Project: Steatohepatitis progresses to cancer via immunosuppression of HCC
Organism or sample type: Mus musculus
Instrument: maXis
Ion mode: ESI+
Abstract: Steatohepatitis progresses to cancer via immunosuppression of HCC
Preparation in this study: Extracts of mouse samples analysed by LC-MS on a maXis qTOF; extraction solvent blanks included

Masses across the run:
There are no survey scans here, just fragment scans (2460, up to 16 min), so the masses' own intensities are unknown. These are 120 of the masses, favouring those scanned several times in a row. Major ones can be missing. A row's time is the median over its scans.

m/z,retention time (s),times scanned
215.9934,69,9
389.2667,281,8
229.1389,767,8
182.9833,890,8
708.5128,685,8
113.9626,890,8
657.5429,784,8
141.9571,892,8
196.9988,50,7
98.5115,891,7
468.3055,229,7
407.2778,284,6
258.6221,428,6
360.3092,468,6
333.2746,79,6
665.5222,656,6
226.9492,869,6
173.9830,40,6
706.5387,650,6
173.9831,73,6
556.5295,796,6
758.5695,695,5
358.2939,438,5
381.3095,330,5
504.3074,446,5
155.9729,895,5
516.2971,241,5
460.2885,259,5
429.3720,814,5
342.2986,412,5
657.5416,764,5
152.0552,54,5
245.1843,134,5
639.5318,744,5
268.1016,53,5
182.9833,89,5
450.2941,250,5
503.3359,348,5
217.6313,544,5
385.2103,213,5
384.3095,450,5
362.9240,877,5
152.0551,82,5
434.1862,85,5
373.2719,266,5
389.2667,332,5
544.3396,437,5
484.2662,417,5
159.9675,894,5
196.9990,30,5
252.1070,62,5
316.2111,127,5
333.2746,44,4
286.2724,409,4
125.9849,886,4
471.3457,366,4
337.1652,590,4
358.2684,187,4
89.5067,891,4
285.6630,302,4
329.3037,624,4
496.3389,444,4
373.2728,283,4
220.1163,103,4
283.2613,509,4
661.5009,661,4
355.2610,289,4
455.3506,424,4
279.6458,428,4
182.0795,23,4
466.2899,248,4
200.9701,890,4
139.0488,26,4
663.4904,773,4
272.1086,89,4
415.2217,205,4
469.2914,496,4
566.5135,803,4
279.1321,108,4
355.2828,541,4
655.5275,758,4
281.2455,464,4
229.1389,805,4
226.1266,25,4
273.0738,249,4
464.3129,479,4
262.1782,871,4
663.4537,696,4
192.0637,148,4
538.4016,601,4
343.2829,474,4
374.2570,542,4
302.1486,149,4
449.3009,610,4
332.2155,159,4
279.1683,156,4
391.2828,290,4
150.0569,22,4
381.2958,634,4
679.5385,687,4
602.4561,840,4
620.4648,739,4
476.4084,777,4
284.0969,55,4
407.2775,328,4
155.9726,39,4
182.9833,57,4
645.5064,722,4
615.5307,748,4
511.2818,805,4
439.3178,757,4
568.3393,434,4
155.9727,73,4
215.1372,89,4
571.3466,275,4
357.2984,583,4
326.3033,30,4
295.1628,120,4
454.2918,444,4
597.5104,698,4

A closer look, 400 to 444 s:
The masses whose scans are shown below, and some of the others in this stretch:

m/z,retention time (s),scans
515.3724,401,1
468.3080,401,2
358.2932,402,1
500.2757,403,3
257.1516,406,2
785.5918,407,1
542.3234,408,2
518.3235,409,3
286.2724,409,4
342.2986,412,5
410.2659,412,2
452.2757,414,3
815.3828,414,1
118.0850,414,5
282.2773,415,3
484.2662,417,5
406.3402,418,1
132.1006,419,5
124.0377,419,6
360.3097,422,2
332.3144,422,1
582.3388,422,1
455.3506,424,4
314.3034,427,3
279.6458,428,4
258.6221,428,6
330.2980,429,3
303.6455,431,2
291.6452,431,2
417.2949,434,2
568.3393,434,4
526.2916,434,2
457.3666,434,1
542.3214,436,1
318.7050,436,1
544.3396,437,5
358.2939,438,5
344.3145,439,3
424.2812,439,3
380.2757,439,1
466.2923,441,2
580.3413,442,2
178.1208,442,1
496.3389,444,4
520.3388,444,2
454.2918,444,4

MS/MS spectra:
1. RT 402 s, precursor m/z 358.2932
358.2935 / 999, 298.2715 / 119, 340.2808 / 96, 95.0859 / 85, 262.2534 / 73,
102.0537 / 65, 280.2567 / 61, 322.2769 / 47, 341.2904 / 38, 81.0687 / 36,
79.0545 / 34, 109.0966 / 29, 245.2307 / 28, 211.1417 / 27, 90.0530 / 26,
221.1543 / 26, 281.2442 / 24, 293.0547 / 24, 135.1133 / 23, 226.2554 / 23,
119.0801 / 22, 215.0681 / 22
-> Ion formula probably C20H40NO4+. Confidence 0.83.
Peaks:
  79.0545 C6H7+
  81.0687 C6H9+
  90.0530 C3H8NO2+
  95.0859 C7H11+
  102.0537 C4H8NO2+
  281.2442 C18H33O2+ (loss of C2H7NO2)
  298.2715 C18H36NO2+ (loss of C2H4O2)
  340.2808 C20H38NO3+ (loss of H2O)
  358.2935 C20H40NO4+ (precursor)

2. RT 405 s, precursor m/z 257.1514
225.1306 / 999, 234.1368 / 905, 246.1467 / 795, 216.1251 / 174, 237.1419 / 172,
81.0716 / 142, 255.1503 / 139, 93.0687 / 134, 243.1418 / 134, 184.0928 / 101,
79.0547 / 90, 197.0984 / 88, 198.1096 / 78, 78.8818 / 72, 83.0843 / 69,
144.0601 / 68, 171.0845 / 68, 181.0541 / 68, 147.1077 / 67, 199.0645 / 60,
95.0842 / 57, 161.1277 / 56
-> Low-mass fragments fit 83.0843 C6H11+, 79.0547 C6H7+.

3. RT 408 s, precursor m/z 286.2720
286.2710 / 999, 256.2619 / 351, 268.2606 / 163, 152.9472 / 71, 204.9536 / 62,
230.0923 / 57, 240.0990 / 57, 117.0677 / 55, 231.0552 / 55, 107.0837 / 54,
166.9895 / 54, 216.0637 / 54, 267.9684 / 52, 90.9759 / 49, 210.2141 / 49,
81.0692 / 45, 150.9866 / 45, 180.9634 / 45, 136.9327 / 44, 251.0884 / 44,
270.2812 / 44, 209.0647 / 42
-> Ion formula probably C17H36NO2+.

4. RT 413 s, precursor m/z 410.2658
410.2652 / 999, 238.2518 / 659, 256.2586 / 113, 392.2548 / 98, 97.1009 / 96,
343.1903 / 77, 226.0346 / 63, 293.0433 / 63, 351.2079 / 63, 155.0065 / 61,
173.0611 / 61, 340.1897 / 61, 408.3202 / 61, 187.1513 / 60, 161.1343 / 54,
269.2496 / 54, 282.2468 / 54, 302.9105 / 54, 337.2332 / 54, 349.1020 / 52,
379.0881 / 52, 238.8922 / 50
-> Likely the lipid LPE O-14:1 (C19H40NO6P, [M+H]+). Confidence 0.75.
Peaks:
  97.1009 C7H13+
  238.2518 C16H32N+ (loss of C3H9O6P)
  392.2548 C19H39NO5P+ (loss of H2O)
  410.2652 C19H41NO6P+ (precursor)

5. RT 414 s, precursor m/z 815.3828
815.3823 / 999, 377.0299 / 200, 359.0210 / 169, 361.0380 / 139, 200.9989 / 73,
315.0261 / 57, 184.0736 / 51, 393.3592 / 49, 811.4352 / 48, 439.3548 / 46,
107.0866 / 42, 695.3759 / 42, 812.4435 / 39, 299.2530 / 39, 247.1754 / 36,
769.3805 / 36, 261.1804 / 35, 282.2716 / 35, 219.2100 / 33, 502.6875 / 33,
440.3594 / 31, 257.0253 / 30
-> Unknown.

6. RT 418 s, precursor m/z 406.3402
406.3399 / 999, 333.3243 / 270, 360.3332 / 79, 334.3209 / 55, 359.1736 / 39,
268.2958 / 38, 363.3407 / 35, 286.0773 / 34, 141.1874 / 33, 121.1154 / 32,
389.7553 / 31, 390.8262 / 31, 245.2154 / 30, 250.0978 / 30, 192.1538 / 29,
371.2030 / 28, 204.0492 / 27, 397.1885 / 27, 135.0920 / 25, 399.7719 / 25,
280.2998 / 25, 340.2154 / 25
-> Ion C24H44N3O2+, likely [M+H]+ of C24H43N3O2; structure open. Confidence 0.92. Class: Carboxylic acids and derivatives. This scan alone may not settle the call.
Peaks:
  135.0920 C8H11N2+
  268.2958 C18H38N+ (loss of C6H6N2O2)
  280.2998 C19H38N+ (loss of C5H6N2O2)
  333.3243 C22H41N2+ (loss of C2H3NO2)
  334.3209 C21H40N3+ (loss of C3H4O2)
  360.3332 C23H42N3+ (loss of CH2O2)
  406.3399 C24H44N3O2+ (precursor)

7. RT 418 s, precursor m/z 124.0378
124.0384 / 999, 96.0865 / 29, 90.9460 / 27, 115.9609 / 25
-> Composition C6H6NO2+; not identified further. This scan alone may not settle the call.

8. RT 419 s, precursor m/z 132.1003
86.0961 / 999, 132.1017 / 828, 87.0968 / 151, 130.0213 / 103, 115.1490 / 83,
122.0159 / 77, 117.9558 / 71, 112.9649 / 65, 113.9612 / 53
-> Ion C6H14NO2+, likely [M+H]+ of C6H13NO2; structure open. This scan alone may not settle the call. Confidence 0.77.
Structure candidates for C6H13NO2 [M+H]+, most likely first:
  0.44 Leucine, CC(C)CC(N)C(=O)O
  0.05 Isoleucine, CCC(C)C(N)C(=O)O
  0.51 none of these
Peaks:
  86.0961 C5H12N+ (loss of CH2O2)
  132.1017 C6H14NO2+ (precursor)

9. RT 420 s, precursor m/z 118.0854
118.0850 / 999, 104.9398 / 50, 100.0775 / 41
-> Composition C5H12NO2+; not identified further. This scan alone may not settle the call.

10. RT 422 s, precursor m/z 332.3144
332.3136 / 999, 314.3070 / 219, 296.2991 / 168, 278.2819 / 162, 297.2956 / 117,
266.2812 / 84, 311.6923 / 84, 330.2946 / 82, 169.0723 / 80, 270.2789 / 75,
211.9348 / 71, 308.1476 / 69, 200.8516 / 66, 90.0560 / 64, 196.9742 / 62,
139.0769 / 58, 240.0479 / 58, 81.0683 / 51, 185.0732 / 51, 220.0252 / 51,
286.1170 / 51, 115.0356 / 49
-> Ion formula probably C19H42NO3+.

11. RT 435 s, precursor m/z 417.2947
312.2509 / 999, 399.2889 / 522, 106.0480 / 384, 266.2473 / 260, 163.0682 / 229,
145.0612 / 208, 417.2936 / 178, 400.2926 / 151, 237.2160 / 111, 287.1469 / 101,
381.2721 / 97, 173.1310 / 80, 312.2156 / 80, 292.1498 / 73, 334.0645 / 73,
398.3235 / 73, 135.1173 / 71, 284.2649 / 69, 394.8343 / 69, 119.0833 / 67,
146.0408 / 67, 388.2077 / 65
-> Ion C21H41N2O6+, likely [M+H]+ of C21H40N2O6; structure open. This scan alone may not settle the call. Confidence 0.90.
Structure candidates for C21H40N2O6 [M+H]+, most likely first:
  0.11 CCCCCCCCCCCCCC(O)CC(=O)NCC(=O)NC(CO)C(=O)O (in silico)
  0.04 CC(C)CCCCCCCCCCC(O)CC(=O)NCC(=O)NC(CO)C(=O)O (in silico)
  0.85 none of these
Peaks:
  106.0480 C3H8NO3+
  119.0833 C9H11+
  173.1310 C13H17+
  266.2473 C17H32NO+ (loss of C4H9NO5)
  287.1469 C14H23O6+ (loss of C7H18N2)
  312.2156 C17H30NO4+ (loss of C4H11NO2)
  312.2509 C18H34NO3+ (loss of C3H7NO3)
  381.2721 C21H37N2O4+ (loss of 2 H2O)
  417.2936 C21H41N2O6+ (precursor)

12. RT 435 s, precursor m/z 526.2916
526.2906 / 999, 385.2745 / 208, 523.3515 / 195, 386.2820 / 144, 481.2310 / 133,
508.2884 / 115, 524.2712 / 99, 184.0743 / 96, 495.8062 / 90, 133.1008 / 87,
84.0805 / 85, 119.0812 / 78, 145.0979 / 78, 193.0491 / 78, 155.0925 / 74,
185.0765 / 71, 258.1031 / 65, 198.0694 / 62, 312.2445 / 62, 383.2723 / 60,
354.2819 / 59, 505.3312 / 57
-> Ion formula probably C27H45NO7P+. This scan alone may not settle the call.

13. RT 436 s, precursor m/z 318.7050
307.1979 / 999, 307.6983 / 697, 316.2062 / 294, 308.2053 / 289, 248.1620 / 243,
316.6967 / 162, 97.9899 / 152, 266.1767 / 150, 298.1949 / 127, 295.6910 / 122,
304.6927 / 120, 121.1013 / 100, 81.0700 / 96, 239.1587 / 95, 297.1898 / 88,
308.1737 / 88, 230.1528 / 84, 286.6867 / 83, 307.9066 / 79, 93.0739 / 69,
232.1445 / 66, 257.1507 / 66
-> Low-mass fragments fit 81.0700 C6H9+.

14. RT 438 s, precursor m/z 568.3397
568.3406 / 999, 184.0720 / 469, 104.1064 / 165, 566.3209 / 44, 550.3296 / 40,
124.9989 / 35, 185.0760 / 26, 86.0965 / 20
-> lysophosphatidylcholine; LPC 22:6; C30H50NO7P; [M+H]+.
Peaks:
  86.0965 C5H12N+
  104.1064 C5H14NO+
  124.9989 C2H6O4P+
  184.0720 C5H15NO4P+
  550.3296 C30H49NO6P+ (loss of H2O)
  568.3406 C30H51NO7P+ (precursor)

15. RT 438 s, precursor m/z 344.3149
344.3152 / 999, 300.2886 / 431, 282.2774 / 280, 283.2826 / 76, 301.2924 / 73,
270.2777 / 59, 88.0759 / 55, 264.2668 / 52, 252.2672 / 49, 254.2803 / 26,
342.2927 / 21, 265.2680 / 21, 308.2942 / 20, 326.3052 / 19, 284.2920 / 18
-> Ion C20H42NO3+, likely [M+H]+ of C20H41NO3; structure open. Confidence 0.72.
Structure candidates for C20H41NO3 [M+H]+, most likely first:
  0.10 4-(hydroxymethyl)-2-methyl-6-tetradecyl-1,3-oxazinan-5-ol, CCCCCCCCCCCCCCC1OC(C)NC(CO)C1O
  0.90 none of these
Peaks:
  88.0759 C4H10NO+
  252.2672 C17H34N+ (loss of C3H8O3)
  254.2803 C17H36N+ (loss of C3H6O3)
  264.2668 C18H34N+
  270.2777 C17H36NO+ (loss of C3H6O2)
  282.2774 C18H36NO+ (loss of C2H6O2)
  284.2920 C18H38NO+ (loss of C2H4O2)
  300.2886 C18H38NO2+ (loss of C2H4O)
  308.2942 C20H38NO+ (loss of 2 H2O)
  326.3052 C20H40NO2+ (loss of H2O)
  344.3152 C20H42NO3+ (precursor)

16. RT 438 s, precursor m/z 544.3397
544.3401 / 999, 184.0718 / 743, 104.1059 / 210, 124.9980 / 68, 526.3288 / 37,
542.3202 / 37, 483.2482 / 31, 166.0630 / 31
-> Fragments are those of a lysophosphatidylcholine. Mass fits LPC 20:4, C28H50NO7P, as [M+H]+.
Peaks:
  104.1059 C5H14NO+
  124.9980 C2H6O4P+
  166.0630 C12H8N+
  184.0718 C5H15NO4P+
  526.3288 C28H49NO6P+ (loss of H2O)
  544.3401 C28H51NO7P+ (precursor)

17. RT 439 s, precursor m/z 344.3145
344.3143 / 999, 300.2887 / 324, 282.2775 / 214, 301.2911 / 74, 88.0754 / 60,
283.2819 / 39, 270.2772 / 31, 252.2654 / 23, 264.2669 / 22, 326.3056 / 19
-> Ion C20H42NO3+, likely [M+H]+ of C20H41NO3; structure open. Confidence 0.74.
Structure candidates for C20H41NO3 [M+H]+, most likely first:
  0.10 4-(hydroxymethyl)-2-methyl-6-tetradecyl-1,3-oxazinan-5-ol, CCCCCCCCCCCCCCC1OC(C)NC(CO)C1O
  0.90 none of these
Peaks:
  88.0754 C4H10NO+
  252.2654 C17H34N+ (loss of C3H8O3)
  264.2669 C18H34N+
  270.2772 C17H36NO+ (loss of C3H6O2)
  282.2775 C18H36NO+ (loss of C2H6O2)
  300.2887 C18H38NO2+ (loss of C2H4O)
  326.3056 C20H40NO2+ (loss of H2O)
  344.3143 C20H42NO3+ (precursor)

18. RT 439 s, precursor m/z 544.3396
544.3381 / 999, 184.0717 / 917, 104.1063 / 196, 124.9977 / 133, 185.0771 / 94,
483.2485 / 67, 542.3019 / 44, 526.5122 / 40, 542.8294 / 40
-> Lipid: LPC 20:4 (C28H50NO7P, [M+H]+).
Peaks:
  104.1063 C5H14NO+
  124.9977 C2H6O4P+
  184.0717 C5H15NO4P+
  544.3381 C28H51NO7P+ (precursor)

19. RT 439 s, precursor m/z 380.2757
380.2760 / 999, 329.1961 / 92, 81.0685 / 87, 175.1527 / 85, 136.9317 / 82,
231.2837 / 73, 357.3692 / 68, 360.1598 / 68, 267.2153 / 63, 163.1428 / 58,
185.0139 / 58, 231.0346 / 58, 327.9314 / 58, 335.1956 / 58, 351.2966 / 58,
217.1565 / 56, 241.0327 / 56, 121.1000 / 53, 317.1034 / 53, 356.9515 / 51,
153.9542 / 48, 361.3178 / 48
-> Composition C20H39NNaO4+; not identified further. This ion alone may not settle the call.

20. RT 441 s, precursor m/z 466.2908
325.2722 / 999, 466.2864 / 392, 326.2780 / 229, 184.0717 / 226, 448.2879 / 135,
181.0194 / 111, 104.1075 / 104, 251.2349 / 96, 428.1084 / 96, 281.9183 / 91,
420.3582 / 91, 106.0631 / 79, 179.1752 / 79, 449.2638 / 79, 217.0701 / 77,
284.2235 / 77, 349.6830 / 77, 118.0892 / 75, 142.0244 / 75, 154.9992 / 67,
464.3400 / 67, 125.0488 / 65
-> Ion formula probably C22H45NO7P+. Confidence 0.88. Class: Glycerophospholipids.
Peaks:
  104.1075 C5H14NO+
  106.0631 C7H8N+
  142.0244 C2H9NO4P+
  184.0717 C5H15NO4P+
  251.2349 C17H31O+
  325.2722 C20H37O3+ (loss of C2H8NO4P)
  449.2638 C22H42O7P+ (loss of NH3)
  466.2864 C22H45NO7P+ (precursor)

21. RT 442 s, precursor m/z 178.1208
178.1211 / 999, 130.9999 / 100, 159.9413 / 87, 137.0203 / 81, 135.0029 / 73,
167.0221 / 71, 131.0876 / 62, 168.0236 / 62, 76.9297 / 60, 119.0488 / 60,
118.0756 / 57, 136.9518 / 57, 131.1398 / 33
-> Composition C11H16NO+; not identified further. This scan alone may not settle the call.

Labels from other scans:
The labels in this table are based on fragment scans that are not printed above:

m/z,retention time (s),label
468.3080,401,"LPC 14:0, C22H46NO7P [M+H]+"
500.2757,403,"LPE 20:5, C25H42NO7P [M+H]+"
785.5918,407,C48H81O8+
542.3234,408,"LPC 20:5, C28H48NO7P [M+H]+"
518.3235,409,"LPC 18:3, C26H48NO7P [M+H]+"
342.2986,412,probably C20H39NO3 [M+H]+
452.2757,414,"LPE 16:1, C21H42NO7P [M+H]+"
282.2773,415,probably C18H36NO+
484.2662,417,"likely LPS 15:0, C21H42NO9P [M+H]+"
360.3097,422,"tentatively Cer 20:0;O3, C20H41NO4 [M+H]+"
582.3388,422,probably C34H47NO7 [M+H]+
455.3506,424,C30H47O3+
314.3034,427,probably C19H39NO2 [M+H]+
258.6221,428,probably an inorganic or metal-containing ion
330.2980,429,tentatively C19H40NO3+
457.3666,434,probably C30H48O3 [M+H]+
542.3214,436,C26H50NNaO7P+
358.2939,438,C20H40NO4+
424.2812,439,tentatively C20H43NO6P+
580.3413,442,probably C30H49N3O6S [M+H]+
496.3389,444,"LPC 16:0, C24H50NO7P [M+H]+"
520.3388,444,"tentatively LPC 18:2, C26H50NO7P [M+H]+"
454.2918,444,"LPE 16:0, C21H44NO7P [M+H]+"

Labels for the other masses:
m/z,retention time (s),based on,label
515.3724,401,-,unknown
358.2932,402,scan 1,tentatively C20H40NO4+
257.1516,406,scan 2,unknown
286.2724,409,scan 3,tentatively C17H36NO2+
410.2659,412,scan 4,"likely LPE O-14:1, C19H40NO6P [M+H]+"
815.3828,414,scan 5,unknown
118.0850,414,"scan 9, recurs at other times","probably C5H12NO2+ (perhaps background, or a peak's tail)"
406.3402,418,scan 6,probably C24H43N3O2 [M+H]+
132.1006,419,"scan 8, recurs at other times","probably C6H13NO2 [M+H]+ (perhaps background, or a peak's tail)"
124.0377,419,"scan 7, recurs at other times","probably C6H6NO2+ (perhaps background, or a peak's tail)"
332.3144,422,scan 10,tentatively C19H42NO3+
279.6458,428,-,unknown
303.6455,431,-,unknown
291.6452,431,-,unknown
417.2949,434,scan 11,probably C21H40N2O6 [M+H]+
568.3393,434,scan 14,"LPC 22:6, C30H50NO7P [M+H]+"
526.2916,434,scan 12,tentatively C27H45NO7P+
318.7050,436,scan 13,unknown
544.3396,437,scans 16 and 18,"LPC 20:4, C28H50NO7P [M+H]+"
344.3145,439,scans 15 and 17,probably C20H41NO3 [M+H]+
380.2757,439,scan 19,probably C20H39NNaO4+
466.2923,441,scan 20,tentatively C22H45NO7P+
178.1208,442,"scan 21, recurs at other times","probably C11H16NO+ (perhaps background, or a peak's tail)"